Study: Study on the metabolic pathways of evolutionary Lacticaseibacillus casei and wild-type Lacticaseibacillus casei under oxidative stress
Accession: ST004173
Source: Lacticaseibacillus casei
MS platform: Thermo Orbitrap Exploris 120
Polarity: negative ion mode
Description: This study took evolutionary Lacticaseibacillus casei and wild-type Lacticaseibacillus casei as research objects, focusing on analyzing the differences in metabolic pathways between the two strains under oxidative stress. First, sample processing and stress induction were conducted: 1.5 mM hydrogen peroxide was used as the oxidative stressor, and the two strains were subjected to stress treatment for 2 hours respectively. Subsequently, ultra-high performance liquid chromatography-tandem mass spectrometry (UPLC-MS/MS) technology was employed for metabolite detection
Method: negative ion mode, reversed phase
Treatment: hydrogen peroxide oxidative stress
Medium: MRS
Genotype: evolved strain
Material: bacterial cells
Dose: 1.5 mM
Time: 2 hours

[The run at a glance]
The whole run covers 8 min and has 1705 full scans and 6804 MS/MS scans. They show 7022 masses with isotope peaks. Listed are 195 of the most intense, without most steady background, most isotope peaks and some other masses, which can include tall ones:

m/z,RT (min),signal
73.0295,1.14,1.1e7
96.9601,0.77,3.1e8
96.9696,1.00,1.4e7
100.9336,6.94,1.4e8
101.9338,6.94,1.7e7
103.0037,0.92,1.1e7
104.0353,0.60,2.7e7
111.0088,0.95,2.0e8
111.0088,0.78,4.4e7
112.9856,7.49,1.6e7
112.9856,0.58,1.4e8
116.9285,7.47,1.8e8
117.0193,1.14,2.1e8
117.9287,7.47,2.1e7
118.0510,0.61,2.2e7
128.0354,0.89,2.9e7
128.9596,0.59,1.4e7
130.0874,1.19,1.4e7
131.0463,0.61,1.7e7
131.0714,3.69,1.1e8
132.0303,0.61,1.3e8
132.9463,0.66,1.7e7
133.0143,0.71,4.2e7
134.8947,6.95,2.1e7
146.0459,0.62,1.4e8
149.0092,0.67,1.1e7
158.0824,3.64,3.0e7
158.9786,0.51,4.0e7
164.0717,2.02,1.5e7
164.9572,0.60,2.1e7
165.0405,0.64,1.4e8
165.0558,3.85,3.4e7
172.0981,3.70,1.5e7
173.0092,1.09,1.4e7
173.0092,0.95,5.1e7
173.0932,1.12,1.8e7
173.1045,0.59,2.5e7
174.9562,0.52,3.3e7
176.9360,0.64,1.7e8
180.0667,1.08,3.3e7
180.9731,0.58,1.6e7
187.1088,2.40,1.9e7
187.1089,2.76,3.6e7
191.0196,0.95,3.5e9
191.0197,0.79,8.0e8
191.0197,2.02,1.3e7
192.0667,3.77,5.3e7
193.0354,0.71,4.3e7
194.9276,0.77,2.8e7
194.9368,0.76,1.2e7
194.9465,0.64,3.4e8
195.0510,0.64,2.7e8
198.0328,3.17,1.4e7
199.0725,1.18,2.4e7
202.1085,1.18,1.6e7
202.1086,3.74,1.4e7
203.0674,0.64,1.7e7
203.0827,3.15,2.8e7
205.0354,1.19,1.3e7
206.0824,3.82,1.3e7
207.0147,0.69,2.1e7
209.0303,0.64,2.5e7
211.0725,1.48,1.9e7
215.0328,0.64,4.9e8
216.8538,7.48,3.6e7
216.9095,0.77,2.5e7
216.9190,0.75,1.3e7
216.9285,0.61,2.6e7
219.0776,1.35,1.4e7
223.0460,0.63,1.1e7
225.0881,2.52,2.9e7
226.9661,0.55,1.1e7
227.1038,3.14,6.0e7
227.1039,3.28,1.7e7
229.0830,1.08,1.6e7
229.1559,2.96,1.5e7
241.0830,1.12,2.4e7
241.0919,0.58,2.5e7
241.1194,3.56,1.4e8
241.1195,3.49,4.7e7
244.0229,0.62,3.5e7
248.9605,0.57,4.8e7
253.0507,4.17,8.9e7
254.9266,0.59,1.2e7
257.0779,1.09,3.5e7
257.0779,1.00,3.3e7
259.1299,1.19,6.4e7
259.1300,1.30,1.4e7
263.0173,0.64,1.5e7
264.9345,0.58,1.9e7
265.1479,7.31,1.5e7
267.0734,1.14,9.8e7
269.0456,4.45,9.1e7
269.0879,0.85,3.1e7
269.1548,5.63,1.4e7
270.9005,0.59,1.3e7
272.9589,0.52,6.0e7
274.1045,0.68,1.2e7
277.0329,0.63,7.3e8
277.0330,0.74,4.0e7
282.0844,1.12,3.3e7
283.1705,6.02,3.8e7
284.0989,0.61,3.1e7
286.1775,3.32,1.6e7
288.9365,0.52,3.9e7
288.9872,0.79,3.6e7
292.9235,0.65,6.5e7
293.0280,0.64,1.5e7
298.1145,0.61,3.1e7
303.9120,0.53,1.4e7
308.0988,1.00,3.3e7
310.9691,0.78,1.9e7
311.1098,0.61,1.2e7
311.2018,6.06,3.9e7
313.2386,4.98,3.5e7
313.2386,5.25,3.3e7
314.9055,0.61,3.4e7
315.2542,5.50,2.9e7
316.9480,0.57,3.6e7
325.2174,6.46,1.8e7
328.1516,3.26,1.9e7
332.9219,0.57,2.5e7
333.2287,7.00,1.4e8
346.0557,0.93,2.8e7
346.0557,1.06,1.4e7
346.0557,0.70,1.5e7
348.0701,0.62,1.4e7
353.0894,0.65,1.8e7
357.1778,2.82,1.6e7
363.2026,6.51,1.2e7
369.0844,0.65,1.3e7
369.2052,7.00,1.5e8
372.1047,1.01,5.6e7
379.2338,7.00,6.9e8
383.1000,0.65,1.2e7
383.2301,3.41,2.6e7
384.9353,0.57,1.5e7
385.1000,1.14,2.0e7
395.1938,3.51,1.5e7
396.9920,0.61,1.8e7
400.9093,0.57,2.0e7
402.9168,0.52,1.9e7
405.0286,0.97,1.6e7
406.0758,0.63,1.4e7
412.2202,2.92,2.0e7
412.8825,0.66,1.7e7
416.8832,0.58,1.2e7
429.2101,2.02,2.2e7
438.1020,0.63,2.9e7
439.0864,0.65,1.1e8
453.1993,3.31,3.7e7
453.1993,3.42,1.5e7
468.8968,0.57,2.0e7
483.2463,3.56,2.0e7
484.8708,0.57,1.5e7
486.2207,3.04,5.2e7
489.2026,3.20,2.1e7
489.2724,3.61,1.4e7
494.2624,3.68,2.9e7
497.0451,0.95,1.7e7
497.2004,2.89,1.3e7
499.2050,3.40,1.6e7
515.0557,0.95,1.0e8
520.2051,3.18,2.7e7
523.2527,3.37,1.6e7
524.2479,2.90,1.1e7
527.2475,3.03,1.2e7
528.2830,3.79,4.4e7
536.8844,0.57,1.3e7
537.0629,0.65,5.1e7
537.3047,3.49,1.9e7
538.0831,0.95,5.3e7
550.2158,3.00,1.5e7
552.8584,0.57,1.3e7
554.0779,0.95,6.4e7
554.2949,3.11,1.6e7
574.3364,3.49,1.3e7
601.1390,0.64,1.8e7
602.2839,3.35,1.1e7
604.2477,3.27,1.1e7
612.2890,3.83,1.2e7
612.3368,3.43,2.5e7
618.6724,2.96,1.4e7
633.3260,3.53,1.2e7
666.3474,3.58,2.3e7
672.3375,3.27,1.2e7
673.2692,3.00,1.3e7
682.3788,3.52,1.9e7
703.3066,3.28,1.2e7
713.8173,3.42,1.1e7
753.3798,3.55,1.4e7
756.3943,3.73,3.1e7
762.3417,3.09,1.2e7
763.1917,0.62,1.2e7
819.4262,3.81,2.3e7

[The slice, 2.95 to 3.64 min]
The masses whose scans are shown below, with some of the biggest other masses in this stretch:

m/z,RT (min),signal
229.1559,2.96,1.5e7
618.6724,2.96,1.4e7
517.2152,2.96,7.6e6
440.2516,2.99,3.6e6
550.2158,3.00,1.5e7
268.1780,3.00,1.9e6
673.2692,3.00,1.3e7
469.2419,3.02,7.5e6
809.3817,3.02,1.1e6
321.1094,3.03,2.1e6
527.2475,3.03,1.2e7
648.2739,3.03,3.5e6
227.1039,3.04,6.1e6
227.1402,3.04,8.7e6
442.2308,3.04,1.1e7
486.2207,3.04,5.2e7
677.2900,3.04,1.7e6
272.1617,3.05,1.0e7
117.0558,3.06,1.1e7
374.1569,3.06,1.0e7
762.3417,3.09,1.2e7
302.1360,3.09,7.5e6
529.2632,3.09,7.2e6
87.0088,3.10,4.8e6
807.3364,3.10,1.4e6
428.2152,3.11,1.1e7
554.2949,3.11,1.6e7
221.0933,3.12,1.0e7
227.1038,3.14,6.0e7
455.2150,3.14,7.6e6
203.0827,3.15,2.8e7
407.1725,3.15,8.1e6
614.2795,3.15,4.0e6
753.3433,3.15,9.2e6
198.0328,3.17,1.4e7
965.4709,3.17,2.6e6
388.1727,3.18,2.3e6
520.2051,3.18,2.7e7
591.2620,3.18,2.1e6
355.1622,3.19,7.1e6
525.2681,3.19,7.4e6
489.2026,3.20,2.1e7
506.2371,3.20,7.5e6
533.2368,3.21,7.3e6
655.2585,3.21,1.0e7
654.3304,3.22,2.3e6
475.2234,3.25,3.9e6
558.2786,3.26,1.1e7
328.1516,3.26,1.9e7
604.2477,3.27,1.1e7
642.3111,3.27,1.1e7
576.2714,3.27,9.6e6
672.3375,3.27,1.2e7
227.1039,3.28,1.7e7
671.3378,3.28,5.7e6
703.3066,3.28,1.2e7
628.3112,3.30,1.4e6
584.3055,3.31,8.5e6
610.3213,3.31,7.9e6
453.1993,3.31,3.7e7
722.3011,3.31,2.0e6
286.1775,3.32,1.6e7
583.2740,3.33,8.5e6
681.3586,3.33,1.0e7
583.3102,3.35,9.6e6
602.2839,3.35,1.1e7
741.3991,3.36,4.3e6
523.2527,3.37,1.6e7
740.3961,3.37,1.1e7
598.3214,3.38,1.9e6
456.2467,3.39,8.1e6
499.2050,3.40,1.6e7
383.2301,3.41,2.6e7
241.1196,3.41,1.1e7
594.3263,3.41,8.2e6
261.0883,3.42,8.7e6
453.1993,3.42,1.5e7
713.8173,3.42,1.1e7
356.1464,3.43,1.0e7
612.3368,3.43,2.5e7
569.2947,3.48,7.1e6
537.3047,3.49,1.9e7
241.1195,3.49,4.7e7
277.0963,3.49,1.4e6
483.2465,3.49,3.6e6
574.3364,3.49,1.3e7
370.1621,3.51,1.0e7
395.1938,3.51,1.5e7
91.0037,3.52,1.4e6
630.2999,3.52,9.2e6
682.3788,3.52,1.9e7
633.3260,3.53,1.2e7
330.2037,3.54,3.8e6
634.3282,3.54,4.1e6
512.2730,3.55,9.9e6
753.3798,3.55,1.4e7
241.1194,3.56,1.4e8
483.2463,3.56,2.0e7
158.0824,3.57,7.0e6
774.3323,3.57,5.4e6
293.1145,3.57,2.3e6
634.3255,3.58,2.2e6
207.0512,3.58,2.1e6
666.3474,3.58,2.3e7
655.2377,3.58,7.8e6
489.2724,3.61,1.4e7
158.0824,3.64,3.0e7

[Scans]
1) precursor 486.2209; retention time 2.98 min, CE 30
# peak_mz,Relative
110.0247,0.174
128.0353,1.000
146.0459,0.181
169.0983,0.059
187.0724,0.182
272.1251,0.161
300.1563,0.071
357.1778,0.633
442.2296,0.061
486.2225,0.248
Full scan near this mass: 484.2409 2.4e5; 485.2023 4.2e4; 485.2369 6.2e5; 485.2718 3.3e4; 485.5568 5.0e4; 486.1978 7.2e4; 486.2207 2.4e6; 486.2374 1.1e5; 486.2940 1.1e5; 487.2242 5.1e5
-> The ion is C20H32N5O9-.
Peak formulas, by exact mass:
m/z 110.0247 C5H4NO2-
m/z 128.0353 C5H6NO3-
m/z 146.0459 C5H8NO4-
m/z 169.0983 C8H13N2O2-
m/z 187.0724 C7H11N2O4-
m/z 272.1251 C11H18N3O5-
m/z 300.1563 C13H22N3O5- loss of C7H10N2O4
m/z 357.1778 C15H25N4O6- loss of C5H7NO3
m/z 442.2296 C19H32N5O7- loss of CO2
m/z 486.2225 C20H32N5O9- precursor

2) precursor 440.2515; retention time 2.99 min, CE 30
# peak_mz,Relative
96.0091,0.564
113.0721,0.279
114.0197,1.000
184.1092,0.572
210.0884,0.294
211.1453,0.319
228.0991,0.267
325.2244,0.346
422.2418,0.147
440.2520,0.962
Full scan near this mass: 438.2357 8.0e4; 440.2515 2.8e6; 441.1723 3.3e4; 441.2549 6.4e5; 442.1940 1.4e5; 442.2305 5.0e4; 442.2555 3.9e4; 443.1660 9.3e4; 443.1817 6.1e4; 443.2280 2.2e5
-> The ion is C20H34N5O6-.
Peak formulas, by exact mass:
m/z 96.0091 C4H2NO2-
m/z 113.0721 C5H9N2O-
m/z 114.0197 C4H4NO3-
m/z 184.1092 C8H14N3O2-
m/z 210.0884 C9H12N3O3-
m/z 211.1453 C11H19N2O2-
m/z 228.0991 C9H14N3O4-
m/z 325.2244 C16H29N4O3- loss of C4H5NO3
m/z 422.2418 C20H32N5O5- loss of H2O
m/z 440.2520 C20H34N5O6- precursor

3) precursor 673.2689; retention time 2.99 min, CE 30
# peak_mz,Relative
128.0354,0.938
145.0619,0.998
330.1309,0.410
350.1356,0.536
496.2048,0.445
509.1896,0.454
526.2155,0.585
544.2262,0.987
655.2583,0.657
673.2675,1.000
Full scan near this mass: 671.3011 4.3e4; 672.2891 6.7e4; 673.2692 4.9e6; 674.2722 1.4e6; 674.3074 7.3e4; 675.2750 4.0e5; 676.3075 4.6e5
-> C27H41N6O14-; most likely C27H42N6O14 as [M-H]-. No structure assigned.
Peak formulas, by exact mass:
m/z 128.0354 C5H6NO3-
m/z 145.0619 C5H9N2O3-
m/z 330.1309 C13H20N3O7-
m/z 350.1356 C16H20N3O6-
m/z 509.1896 C22H29N4O10- loss of C5H12N2O4
m/z 544.2262 C22H34N5O11- loss of C5H7NO3
m/z 655.2583 C27H39N6O13- loss of H2O
m/z 673.2675 C27H41N6O14- precursor

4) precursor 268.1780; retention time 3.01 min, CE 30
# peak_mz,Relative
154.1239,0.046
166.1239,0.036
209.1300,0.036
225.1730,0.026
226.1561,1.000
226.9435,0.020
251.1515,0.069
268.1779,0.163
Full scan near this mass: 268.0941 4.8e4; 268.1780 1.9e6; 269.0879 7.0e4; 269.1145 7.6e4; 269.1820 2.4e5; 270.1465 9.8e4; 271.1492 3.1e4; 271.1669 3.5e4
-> C12H22N5O2-; most likely C12H23N5O2 as [M-H]-. No structure assigned. Likely class: Carboxylic acids and derivatives.
Possible structures for C12H23N5O2 [M-H]- (probability):
0.10 cyclo(L-Leu-Arg), CC(C)CC1NC(=O)C(CCCNC(=N)N)NC1=O
0.04 2-[3-(5-acetyl-1-ethyl-3-oxopiperazin-2-yl)propyl]guanidine, CCN1CC(C(C)=O)NC(=O)C1CCCN=C(N)N
0.86 something else
Peak formulas, by exact mass:
m/z 154.1239 C9H16NO- loss of C3H6N4O
m/z 226.1561 C11H20N3O2- loss of CH2N2
m/z 251.1515 C12H19N4O2- loss of NH3
m/z 268.1779 C12H22N5O2- precursor

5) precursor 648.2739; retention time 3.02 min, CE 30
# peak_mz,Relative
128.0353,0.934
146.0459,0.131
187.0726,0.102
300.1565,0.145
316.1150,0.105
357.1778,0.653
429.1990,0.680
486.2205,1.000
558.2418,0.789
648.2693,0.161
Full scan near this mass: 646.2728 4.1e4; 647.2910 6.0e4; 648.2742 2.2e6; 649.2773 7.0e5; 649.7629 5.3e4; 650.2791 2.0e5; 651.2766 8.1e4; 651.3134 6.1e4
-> The ion is C26H42N5O14-. Likely class: Carboxylic acids and derivatives.
Peak formulas, by exact mass:
m/z 128.0353 C5H6NO3-
m/z 146.0459 C5H8NO4-
m/z 187.0726 C7H11N2O4-
m/z 300.1565 C13H22N3O5-
m/z 316.1150 C12H18N3O7-
m/z 357.1778 C15H25N4O6-
m/z 486.2205 C20H32N5O9- loss of C6H10O5
m/z 558.2418 C23H36N5O11- loss of C3H6O3
m/z 648.2693 C26H42N5O14- precursor

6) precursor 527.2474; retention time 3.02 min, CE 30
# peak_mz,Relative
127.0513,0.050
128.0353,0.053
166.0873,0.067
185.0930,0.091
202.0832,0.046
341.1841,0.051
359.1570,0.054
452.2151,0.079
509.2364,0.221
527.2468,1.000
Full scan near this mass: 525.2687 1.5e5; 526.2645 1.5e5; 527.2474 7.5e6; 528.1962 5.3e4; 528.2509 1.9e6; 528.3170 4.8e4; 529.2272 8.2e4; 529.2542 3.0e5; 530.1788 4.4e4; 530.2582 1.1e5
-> C22H35N6O9-; most likely C22H36N6O9 as [M-H]-. No structure assigned. Likely class: Polypeptides.
Peak formulas, by exact mass:
m/z 127.0513 C5H7N2O2-
m/z 128.0353 C5H6NO3-
m/z 166.0873 C9H12NO2-
m/z 185.0930 C8H13N2O3-
m/z 202.0832 C7H12N3O4-
m/z 359.1570 C14H23N4O7- loss of C8H12N2O2
m/z 452.2151 C20H30N5O7- loss of C2H5NO2
m/z 509.2364 C22H33N6O8- loss of H2O
m/z 527.2468 C22H35N6O9- precursor

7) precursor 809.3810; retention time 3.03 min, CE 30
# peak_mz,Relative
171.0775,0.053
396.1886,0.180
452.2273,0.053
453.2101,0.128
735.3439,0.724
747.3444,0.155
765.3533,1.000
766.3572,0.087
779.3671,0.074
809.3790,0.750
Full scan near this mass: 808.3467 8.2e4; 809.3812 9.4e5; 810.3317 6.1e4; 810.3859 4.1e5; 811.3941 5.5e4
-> Low-mass fragments fit 171.0775 C7H11N2O3-. No confident formula. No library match.

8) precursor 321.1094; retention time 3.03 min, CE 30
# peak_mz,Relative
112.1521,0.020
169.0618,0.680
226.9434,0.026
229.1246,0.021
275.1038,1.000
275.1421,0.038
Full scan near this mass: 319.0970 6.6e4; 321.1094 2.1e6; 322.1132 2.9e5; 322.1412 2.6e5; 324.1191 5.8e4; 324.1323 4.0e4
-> The ion is C15H17N2O6-. Likely class: Carboxylic acids and derivatives.
Peak formulas, by exact mass:
m/z 169.0618 C7H9N2O3- loss of C8H8O3
m/z 275.1038 C14H15N2O4- loss of CH2O2

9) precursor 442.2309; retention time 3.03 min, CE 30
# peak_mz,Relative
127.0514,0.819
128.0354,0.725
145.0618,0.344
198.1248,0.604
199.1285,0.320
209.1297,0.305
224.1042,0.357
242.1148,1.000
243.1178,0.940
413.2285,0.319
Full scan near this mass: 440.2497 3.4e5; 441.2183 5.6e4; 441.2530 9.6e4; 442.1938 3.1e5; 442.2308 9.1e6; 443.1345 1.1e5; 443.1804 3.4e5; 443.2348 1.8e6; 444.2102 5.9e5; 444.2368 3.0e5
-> C19H32N5O7-; most likely C19H33N5O7 as [M-H]-. No structure assigned.
Peak formulas, by exact mass:
m/z 127.0514 C5H7N2O2-
m/z 128.0354 C5H6NO3-
m/z 145.0618 C5H9N2O3-
m/z 198.1248 C9H16N3O2-
m/z 209.1297 C11H17N2O2-
m/z 224.1042 C10H14N3O3-
m/z 242.1148 C10H16N3O4-
m/z 413.2285 C18H31N5O6-•

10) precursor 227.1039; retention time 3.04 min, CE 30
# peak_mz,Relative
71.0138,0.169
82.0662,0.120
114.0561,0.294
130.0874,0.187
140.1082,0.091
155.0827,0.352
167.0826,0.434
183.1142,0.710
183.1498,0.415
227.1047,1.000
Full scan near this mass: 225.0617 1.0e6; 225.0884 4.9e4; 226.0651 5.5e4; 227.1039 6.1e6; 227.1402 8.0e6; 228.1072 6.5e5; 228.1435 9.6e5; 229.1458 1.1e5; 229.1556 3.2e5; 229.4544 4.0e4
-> The ion is C10H15N2O4-. Likely class: Carboxylic acids and derivatives.
Peak formulas, by exact mass:
m/z 71.0138 C3H3O2- loss of C7H12N2O2
m/z 82.0662 C5H8N- loss of C5H7NO4
m/z 114.0561 C5H8NO2- loss of C5H7NO2
m/z 130.0874 C6H12NO2- loss of C4H3NO2
m/z 140.1082 C8H14NO- loss of C2HNO3
m/z 155.0827 C7H11N2O2- loss of C3H4O2
m/z 167.0826 C8H11N2O2- loss of C2H4O2
m/z 183.1142 C9H15N2O2- loss of CO2
m/z 227.1047 C10H15N2O4- precursor

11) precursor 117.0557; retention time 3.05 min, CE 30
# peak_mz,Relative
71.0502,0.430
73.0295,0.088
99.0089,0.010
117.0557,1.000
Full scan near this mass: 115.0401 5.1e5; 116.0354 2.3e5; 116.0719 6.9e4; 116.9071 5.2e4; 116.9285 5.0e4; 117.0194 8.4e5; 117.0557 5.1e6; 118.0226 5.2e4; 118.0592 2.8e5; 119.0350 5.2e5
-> The ion is C5H9O3-.
Peak formulas, by exact mass:
m/z 71.0502 C4H7O- loss of CH2O2
m/z 73.0295 C3H5O2- loss of C2H4O
m/z 117.0557 C5H9O3- precursor

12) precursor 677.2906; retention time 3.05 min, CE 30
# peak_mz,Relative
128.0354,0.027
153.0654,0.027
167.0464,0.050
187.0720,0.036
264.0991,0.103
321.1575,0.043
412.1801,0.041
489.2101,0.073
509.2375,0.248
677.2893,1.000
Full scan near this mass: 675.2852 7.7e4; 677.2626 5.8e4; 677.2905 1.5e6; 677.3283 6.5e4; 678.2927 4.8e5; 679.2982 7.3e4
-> The ion is C29H41N8O11-. Likely class: Polypeptides.
Peak formulas, by exact mass:
m/z 128.0354 C5H6NO3-
m/z 153.0654 C5H7N5O-•
m/z 167.0464 C7H7N2O3-
m/z 187.0720 C7H11N2O4-
m/z 264.0991 C12H14N3O4-
m/z 412.1801 C12H26N7O9-
m/z 509.2375 C22H33N6O8- loss of C7H8N2O3
m/z 677.2893 C29H41N8O11- precursor

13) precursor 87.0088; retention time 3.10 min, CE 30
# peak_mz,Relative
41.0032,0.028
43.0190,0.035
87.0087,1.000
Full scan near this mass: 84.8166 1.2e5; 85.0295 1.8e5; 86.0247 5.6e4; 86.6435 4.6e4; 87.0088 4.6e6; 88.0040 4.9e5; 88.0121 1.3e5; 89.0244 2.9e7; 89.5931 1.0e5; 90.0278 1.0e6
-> The ion is C3H3O3-.
Peak formulas, by exact mass:
m/z 41.0032 C2HO- loss of CH2O2
m/z 43.0190 C2H3O- loss of CO2
m/z 87.0087 C3H3O3- precursor

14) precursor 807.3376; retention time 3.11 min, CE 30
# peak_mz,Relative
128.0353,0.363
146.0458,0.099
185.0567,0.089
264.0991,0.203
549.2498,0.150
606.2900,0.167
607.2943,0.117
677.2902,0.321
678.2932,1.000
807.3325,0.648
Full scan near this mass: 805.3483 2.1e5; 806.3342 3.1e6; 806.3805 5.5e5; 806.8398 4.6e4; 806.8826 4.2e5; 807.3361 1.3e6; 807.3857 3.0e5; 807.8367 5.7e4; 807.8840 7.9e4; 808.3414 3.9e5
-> Best ion formula, uncertain: C34H48N9O14-. What was isolated is the M+1 isotope of that ion.

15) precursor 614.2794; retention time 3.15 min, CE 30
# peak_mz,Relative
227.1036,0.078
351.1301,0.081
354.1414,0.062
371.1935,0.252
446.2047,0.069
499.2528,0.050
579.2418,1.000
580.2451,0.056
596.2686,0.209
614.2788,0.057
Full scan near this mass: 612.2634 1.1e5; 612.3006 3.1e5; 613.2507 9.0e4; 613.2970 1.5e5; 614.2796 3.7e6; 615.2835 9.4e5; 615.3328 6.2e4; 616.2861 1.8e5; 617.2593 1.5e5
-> Mass differences fit H2O to 596.2686, H2O + NH3 to 579.2418. No confident formula. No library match.

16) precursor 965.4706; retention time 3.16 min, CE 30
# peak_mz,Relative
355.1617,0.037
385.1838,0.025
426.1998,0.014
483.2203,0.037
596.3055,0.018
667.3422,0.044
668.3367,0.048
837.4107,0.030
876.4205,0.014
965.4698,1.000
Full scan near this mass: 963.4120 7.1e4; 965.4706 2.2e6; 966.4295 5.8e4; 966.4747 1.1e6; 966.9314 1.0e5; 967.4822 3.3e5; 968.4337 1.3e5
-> No confident formula. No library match.

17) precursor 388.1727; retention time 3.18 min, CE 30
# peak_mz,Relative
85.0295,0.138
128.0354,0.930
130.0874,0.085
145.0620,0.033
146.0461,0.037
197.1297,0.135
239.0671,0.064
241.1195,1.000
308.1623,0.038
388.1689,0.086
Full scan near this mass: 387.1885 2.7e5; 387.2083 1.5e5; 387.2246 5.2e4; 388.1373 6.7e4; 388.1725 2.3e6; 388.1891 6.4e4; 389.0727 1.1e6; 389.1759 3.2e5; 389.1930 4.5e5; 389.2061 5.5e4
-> [M-H]- of C16H27N3O8; a weak lead is CC(C)CC(NC(=O)CCC(N)C(=O)O)C(=O)NC(CCC(=O)O)C(=O)O or something close to it. Likely class: Carboxylic acids and derivatives.
Peak formulas, by exact mass:
m/z 85.0295 C4H5O2-
m/z 128.0354 C5H6NO3-
m/z 130.0874 C6H12NO2-
m/z 197.1297 C10H17N2O2- loss of C6H9NO6
m/z 239.0671 C10H11N2O5- loss of C6H15NO3
m/z 241.1195 C11H17N2O4- loss of C5H9NO4
m/z 388.1689 C16H26N3O8- precursor

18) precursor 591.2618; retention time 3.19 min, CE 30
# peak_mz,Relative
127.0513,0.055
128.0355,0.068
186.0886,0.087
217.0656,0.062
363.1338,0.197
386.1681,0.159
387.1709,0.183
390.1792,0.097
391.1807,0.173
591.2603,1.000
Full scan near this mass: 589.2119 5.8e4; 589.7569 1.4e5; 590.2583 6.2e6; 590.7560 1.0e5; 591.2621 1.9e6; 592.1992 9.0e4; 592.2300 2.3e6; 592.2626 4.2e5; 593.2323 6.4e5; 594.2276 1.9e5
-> C26H36N7O9-; most likely C26H37N7O9 as [M-H]-. No structure assigned. What was isolated is the M+1 isotope of that ion.

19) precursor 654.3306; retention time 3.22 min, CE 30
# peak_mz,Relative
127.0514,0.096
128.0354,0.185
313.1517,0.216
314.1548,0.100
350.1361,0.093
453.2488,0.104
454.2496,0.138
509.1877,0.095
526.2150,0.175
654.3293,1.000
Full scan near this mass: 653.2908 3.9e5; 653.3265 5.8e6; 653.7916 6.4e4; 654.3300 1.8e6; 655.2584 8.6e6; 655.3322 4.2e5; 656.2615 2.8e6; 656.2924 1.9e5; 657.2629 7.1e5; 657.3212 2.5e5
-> C28H45N8O10-; most likely C28H46N8O10 as [M-H]-. No structure assigned. What was isolated is the M+1 isotope of that ion.

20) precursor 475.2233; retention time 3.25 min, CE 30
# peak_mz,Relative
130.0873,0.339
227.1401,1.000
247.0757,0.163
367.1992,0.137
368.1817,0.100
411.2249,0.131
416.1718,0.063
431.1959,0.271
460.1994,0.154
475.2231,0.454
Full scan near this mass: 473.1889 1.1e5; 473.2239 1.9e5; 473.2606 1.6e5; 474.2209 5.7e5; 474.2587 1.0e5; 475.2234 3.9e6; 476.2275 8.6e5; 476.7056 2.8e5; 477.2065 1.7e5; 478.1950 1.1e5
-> Low-mass fragments fit 130.0873 C6H12NO2-. Candidate ion formulas, none certain: C20H35N4O7S-, score 0.32. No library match.

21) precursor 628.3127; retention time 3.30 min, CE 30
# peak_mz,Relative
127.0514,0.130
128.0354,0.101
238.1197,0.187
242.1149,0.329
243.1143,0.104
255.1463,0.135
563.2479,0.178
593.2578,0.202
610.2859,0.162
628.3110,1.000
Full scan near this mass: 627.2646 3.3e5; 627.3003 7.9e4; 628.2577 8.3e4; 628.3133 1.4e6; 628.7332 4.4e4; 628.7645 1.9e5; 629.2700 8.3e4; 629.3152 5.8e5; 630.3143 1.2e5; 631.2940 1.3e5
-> Low-mass fragments fit 128.0354 C5H6NO3-, 127.0514 C5H7N2O2-. No confident formula. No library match.

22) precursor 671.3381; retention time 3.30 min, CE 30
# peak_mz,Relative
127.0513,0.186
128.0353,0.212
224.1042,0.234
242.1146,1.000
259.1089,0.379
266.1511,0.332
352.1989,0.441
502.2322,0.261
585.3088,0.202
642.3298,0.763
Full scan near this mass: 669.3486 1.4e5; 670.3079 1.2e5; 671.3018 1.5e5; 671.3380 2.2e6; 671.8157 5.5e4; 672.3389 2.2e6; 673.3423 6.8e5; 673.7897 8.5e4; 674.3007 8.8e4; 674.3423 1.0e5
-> Low-mass fragments fit 128.0353 C5H6NO3-, 127.0513 C5H7N2O2-. No confident formula. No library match.

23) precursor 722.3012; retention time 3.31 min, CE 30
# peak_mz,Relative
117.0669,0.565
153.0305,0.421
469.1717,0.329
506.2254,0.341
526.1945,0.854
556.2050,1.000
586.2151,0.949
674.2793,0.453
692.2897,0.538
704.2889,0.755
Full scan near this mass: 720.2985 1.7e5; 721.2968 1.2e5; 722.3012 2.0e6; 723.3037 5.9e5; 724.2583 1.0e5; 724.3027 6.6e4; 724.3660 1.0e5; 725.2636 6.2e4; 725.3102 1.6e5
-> Mass differences fit H2O to 704.2889, CH2O to 692.2897. Low-mass fragments fit 153.0305 C6H5N2O3-, 117.0669 C4H9N2O2-. No confident formula. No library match.

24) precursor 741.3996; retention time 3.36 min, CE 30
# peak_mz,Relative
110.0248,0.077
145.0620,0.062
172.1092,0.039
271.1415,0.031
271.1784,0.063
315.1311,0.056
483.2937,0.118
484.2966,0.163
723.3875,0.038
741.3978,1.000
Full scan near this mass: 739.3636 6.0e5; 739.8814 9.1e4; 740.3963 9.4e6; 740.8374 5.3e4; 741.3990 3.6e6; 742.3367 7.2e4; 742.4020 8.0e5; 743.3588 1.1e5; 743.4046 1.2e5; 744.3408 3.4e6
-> Mass differences fit H2O to 723.3875. Low-mass fragments fit 172.1092 C7H14N3O2-, 145.0620 C5H9N2O3-, 110.0248 C5H4NO2-. No confident formula. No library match.

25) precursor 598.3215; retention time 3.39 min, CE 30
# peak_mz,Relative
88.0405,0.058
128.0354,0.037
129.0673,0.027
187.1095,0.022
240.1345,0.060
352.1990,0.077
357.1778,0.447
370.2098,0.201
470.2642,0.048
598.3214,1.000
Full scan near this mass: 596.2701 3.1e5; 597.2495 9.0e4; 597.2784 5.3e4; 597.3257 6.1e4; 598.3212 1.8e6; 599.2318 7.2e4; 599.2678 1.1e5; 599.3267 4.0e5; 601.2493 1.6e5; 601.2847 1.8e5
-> Low-mass fragments fit 129.0673 C5H9N2O2-, 128.0354 C5H6NO3-, 88.0405 C3H6NO2-. No confident formula. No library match.

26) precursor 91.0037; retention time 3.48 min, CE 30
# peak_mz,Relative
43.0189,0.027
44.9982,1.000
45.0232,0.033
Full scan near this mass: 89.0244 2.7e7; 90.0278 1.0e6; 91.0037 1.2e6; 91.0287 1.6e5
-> The ion is C2H3O4-. A better scan would help confirm this.
Peak formulas, by exact mass:
m/z 44.9982 CHO2- loss of CH2O2

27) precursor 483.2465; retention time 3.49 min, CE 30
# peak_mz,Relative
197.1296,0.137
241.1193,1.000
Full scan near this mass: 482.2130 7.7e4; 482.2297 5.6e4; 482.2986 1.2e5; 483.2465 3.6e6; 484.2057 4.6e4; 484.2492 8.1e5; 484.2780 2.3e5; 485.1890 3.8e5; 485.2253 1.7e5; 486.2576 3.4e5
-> Best ion formula, uncertain: C22H35N4O8-.
Peak formulas, by exact mass:
m/z 197.1296 C10H17N2O2-
m/z 241.1193 C11H17N2O4-

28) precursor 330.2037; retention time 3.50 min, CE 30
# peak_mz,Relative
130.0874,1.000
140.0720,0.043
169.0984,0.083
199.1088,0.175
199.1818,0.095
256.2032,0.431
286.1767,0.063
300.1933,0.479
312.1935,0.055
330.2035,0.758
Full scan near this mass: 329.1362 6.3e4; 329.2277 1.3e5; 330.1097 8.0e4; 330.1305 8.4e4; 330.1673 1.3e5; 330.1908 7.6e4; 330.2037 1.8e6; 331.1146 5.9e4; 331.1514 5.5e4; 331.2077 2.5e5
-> C15H28N3O5-; most likely C15H29N3O5 as [M-H]-. No structure assigned. Likely class: Carboxylic acids and derivatives.
Possible structures for C15H29N3O5 [M-H]- (probability):
0.06 Ser-Leu-Leu, CC(C)CC(NC(=O)C(CC(C)C)NC(=O)C(N)CO)C(=O)O
0.05 Ser-Ile-Leu, CCC(C)C(NC(=O)C(N)CO)C(=O)NC(CC(C)C)C(=O)O
0.04 Ser-Ile-Ile, CCC(C)C(NC(=O)C(NC(=O)C(N)CO)C(C)CC)C(=O)O
0.04 Ser-Leu-Ile, CCC(C)C(NC(=O)C(CC(C)C)NC(=O)C(N)CO)C(=O)O
0.81 something else
Peak formulas, by exact mass:
m/z 130.0874 C6H12NO2-
m/z 140.0720 C7H10NO2- loss of C8H18N2O3
m/z 169.0984 C8H13N2O2- loss of C7H15NO3
m/z 199.1088 C9H15N2O3- loss of C6H13NO2
m/z 199.1818 C11H23N2O- loss of C4H5NO4
m/z 256.2032 C13H26N3O2- loss of C2H2O3
m/z 286.1767 C13H24N3O4- loss of C2H4O
m/z 300.1933 C14H26N3O4- loss of CH2O
m/z 312.1935 C15H26N3O4- loss of H2O
m/z 330.2035 C15H28N3O5- precursor

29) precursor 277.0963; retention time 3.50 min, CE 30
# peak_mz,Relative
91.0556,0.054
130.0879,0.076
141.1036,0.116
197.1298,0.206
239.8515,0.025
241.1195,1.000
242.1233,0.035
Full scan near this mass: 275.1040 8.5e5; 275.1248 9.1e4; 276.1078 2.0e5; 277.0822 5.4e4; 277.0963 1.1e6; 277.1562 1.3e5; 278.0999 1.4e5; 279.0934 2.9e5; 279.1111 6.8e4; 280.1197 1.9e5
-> C11H18ClN2O4-; most likely C11H18N2O4 as [M+Cl]-. No structure assigned.
Possible structures for C11H18N2O4 [M+Cl]- (probability):
0.06 Pyroglutamylleucine, CC(C)CC(NC(=O)C1CCC(=O)N1)C(=O)O
0.04 CC(C)CC(N)C(=O)N1C(=O)CCC1C(=O)O (in silico)
0.04 PyroglutamylIsoleucine, CCC(C)C(NC(=O)C1CCC(=O)N1)C(=O)O
0.03 CC(C)CC1NC(=O)C(CCC(=O)O)NC1=O
0.03 CCC(C)C(N)C(=O)N1C(=O)CCC1C(=O)O (in silico)
0.80 something else
Peak formulas, by exact mass:
m/z 91.0556 C7H7- loss of C4H11ClN2O4
m/z 130.0879 C6H12NO2- loss of C5H6ClNO2
m/z 141.1036 C7H13N2O- loss of C4H5ClO3
m/z 197.1298 C10H17N2O2- loss of CHClO2
m/z 241.1195 C11H17N2O4- loss of HCl

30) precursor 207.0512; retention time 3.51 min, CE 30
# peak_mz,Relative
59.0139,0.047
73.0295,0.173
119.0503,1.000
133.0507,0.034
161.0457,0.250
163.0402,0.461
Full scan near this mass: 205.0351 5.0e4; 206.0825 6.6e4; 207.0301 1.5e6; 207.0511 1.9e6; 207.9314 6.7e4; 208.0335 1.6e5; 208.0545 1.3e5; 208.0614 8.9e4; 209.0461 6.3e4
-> Best ion formula, uncertain: C7H11O7-. Much of the strong signal is not assigned to this ion.

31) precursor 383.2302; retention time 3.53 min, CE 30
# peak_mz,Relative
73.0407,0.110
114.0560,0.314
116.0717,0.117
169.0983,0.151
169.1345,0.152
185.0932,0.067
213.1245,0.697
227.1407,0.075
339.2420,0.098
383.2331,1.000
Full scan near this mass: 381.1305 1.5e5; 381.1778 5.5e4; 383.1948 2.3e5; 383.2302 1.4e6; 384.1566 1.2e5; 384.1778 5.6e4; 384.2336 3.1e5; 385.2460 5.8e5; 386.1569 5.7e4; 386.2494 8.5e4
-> Candidate ion formulas, none certain: C18H31N4O5-, score 0.62. The first would be C18H32N4O5 as [M-H]-. Assuming C18H31N4O5-: peaks explained: 227.1407 C11H19N2O3-, 213.1245 C10H17N2O3-, 185.0932 C8H13N2O3-, 169.1345 C9H17N2O-, 169.0983 C8H13N2O2-, 116.0717 C5H10NO2-, 114.0560 C5H8NO2-, 73.0407 C2H5N2O-. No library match.

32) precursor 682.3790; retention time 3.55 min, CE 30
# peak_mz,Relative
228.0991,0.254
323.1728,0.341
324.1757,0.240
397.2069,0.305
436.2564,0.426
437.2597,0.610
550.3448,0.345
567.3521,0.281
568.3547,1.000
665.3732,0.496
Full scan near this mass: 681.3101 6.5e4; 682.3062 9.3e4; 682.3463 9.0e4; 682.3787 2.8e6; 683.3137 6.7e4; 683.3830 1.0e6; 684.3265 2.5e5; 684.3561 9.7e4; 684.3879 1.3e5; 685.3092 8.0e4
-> C31H52N7O10-; most likely C31H53N7O10 as [M-H]-. No structure assigned. A better scan would help confirm this.
Peak formulas, by exact mass:
m/z 228.0991 C9H14N3O4-
m/z 323.1728 C15H23N4O4-
m/z 324.1757 C24H22N-
m/z 550.3448 C24H48N5O9- loss of C7H4N2O
m/z 567.3521 C27H47N6O7- loss of C4H5NO3

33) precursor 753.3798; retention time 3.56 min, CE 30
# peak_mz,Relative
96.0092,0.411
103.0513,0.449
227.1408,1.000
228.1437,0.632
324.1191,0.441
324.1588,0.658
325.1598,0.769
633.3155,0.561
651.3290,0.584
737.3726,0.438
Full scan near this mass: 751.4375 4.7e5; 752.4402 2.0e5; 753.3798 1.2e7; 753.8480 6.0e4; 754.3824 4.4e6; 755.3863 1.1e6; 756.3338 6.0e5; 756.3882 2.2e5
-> C33H53N8O12-; most likely C33H54N8O12 as [M-H]-. No structure assigned. A better scan would help confirm this.
Peak formulas, by exact mass:
m/z 96.0092 C4H2NO2-
m/z 103.0513 C3H7N2O2-
m/z 227.1408 C11H19N2O3-
m/z 324.1191 C12H16N6O5-•
m/z 324.1588 C16H18N7O-

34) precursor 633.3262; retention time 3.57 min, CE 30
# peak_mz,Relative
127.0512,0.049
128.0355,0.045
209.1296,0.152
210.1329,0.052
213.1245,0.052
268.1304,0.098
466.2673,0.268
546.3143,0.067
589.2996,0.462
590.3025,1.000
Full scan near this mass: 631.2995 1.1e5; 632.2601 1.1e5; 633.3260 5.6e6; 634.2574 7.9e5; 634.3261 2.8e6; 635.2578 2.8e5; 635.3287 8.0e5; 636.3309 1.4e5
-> C30H45N6O9-; most likely C30H46N6O9 as [M-H]-. No structure assigned.

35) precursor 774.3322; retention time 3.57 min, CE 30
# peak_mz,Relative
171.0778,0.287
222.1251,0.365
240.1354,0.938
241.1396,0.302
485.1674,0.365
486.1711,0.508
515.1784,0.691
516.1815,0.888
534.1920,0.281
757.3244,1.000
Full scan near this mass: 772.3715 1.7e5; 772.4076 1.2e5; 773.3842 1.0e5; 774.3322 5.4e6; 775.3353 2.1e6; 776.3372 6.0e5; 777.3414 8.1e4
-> C35H48N7O13-; most likely C35H49N7O13 as [M-H]-. No structure assigned. A better scan would help confirm this.
Peak formulas, by exact mass:
m/z 171.0778 C7H11N2O3-
m/z 222.1251 C11H16N3O2-
m/z 240.1354 C11H18N3O3-
m/z 486.1711 C18H26N6O10-•
m/z 516.1815 C19H28N6O11-•

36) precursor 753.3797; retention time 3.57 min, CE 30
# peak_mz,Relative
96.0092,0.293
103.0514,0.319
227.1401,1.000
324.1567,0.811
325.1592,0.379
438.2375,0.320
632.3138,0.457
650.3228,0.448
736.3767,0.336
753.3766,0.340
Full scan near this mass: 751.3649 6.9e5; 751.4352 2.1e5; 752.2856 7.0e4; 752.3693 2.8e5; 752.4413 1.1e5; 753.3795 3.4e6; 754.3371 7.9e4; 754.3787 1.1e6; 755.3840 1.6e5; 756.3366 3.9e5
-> C33H53N8O12-; most likely C33H54N8O12 as [M-H]-. No structure assigned. A better scan would help confirm this.
Peak formulas, by exact mass:
m/z 96.0092 C4H2NO2-
m/z 103.0514 C3H7N2O2-
m/z 227.1401 C11H19N2O3-
m/z 324.1567 C15H22N3O5-
m/z 632.3138 C27H46N5O12- loss of C6H7N3
m/z 650.3228 C25H46N8O12-•
m/z 736.3767 C33H52N8O11-•
m/z 753.3766 C33H53N8O12- precursor

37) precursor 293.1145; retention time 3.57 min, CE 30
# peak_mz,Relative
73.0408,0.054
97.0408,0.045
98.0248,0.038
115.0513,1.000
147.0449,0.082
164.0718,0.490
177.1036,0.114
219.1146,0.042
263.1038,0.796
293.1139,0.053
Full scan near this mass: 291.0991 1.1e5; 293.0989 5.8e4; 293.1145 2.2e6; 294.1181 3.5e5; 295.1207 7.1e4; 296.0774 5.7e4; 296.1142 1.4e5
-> [M-H]- of C14H18N2O5; probably CC(=O)NC(CO)C(=O)NC(Cc1ccccc1)C(=O)O or a near isomer. Likely class: Carboxylic acids and derivatives.
Peak formulas, by exact mass:
m/z 73.0408 C2H5N2O-
m/z 97.0408 C4H5N2O- loss of C10H12O4
m/z 115.0513 C4H7N2O2- loss of C10H10O3
m/z 147.0449 C9H7O2- loss of C5H10N2O3
m/z 164.0718 C9H10NO2- loss of C5H7NO3
m/z 177.1036 C10H13N2O- loss of C4H4O4
m/z 219.1146 C12H15N2O2- loss of C2H2O3
m/z 263.1038 C13H15N2O4- loss of CH2O
m/z 293.1139 C14H17N2O5- precursor

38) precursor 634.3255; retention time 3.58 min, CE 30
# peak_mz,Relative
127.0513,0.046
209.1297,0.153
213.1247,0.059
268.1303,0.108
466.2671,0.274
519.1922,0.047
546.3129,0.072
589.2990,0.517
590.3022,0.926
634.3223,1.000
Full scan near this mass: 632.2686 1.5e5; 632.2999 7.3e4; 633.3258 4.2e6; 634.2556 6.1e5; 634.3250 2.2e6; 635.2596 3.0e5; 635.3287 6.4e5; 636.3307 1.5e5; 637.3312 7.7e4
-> The ion is C34H44N5O7-. A better scan would help confirm this.

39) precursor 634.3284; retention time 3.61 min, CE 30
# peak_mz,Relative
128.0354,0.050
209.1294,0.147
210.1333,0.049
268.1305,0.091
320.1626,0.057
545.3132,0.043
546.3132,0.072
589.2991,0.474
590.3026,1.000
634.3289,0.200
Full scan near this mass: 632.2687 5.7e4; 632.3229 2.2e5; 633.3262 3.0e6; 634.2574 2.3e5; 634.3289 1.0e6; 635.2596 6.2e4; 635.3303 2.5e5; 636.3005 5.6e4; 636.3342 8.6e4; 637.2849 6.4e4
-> The ion is C30H45N6O9-. What was isolated is the M+1 isotope of that ion.

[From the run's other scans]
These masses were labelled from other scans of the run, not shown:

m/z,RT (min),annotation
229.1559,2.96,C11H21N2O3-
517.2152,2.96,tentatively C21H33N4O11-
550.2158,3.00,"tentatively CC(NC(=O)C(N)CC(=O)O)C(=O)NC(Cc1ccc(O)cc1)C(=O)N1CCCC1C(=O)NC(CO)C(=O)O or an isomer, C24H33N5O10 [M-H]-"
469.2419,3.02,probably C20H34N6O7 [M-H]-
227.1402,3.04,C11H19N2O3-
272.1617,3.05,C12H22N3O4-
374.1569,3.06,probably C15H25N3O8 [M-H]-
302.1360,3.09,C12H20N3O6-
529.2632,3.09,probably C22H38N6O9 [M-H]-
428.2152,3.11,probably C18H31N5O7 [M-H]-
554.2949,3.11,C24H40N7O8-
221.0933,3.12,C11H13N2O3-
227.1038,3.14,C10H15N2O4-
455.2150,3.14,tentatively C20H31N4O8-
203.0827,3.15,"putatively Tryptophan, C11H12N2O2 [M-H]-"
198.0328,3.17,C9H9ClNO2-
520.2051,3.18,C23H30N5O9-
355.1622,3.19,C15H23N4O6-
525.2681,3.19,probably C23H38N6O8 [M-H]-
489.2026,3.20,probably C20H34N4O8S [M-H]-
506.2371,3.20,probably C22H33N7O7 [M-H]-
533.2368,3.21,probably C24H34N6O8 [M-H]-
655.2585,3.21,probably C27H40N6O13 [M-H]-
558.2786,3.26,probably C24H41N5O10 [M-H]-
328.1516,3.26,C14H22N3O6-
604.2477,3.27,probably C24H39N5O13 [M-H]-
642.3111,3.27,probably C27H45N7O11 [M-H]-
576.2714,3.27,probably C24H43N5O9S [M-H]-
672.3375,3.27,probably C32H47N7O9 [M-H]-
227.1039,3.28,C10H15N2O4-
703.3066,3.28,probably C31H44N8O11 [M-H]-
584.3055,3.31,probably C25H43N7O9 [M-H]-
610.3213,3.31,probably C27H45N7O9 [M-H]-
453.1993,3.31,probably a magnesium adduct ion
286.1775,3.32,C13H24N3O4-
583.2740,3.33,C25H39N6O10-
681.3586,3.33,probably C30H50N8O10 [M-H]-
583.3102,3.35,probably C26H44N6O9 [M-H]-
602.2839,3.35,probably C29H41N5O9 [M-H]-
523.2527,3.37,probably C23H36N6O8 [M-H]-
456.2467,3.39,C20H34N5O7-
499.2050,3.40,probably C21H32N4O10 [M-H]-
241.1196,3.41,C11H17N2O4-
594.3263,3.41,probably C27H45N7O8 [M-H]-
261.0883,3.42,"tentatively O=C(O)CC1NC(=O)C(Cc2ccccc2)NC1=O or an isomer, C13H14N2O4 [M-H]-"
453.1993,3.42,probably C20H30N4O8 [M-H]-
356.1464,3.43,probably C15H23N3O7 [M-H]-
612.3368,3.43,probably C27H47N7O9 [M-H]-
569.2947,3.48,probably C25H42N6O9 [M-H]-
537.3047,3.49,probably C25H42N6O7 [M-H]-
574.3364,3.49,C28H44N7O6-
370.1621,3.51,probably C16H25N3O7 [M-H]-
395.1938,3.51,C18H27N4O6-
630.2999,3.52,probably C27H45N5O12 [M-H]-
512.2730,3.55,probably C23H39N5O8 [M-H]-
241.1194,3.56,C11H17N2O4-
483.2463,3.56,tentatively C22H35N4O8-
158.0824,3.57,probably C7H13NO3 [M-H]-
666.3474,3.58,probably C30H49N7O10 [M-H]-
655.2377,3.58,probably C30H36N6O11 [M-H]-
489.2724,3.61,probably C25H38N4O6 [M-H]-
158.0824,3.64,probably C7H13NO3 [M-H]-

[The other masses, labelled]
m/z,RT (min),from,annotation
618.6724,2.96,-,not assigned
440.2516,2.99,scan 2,C20H34N5O6-
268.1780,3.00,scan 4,probably C12H23N5O2 [M-H]-
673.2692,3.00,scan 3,probably C27H42N6O14 [M-H]-
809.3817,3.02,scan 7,not assigned
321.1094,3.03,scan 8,C15H17N2O6-
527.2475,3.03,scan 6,probably C22H36N6O9 [M-H]-
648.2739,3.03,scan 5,C26H42N5O14-
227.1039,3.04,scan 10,C10H15N2O4-
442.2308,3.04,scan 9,probably C19H33N5O7 [M-H]-
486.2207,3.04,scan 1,C20H32N5O9-
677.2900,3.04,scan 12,C29H41N8O11-
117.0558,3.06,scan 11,C5H9O3-
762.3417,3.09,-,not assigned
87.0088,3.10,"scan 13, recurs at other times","C3H3O3- (perhaps background, or a peak's tail)"
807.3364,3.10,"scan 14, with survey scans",probably an isotope peak of 806.3336
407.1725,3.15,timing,probably [2M-H]- of the molecule that gives 203.0827 (putatively Tryptophan)
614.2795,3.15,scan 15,not assigned
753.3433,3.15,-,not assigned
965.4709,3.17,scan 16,not assigned
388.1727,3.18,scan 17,"tentatively CC(C)CC(NC(=O)CCC(N)C(=O)O)C(=O)NC(CCC(=O)O)C(=O)O or an isomer, C16H27N3O8 [M-H]-"
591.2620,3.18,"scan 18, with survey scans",probably an isotope peak of 590.2583
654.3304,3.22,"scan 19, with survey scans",probably an isotope peak of 653.3267
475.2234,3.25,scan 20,not assigned
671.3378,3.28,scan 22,not assigned
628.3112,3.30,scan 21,not assigned
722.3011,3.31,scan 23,not assigned
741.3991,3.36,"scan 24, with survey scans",probably an isotope peak of 740.3961
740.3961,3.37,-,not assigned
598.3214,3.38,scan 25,not assigned
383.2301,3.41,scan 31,not assigned
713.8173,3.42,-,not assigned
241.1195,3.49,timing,probably [M-H]- of the molecule that gives 277.0963 (C11H18N2O4)
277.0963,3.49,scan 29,probably C11H18N2O4 [M+Cl]-
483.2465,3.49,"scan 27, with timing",probably [2M-H]- of the molecule that gives 277.0963 (C11H18N2O4)
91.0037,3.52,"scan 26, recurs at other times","probably C2H3O4- (perhaps background, or a peak's tail)"
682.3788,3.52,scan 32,probably C31H53N7O10 [M-H]-
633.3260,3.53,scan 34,probably C30H46N6O9 [M-H]-
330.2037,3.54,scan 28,probably C15H29N3O5 [M-H]-
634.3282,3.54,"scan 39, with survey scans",probably an isotope peak of 633.3260
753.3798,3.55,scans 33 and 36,probably C33H54N8O12 [M-H]-
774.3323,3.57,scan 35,probably C35H49N7O13 [M-H]-
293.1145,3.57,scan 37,"likely CC(=O)NC(CO)C(=O)NC(Cc1ccccc1)C(=O)O or an isomer, C14H18N2O5 [M-H]-"
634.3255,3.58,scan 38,probably C34H44N5O7-
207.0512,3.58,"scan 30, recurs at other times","tentatively C7H11O7- (the spectrum may be mixed) (perhaps background, or a peak's tail)"

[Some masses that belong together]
- At 3.15 min, 2 masses probably come from one molecule, putatively Tryptophan (C11H12N2O2): 203.0827 [M-H]- and 407.1725 [2M-H]-.
- At 3.49 min, 3 masses probably come from one molecule, C11H18N2O4: 277.0963 [M+Cl]-, 241.1195 [M-H]- and 483.2465 [2M-H]-.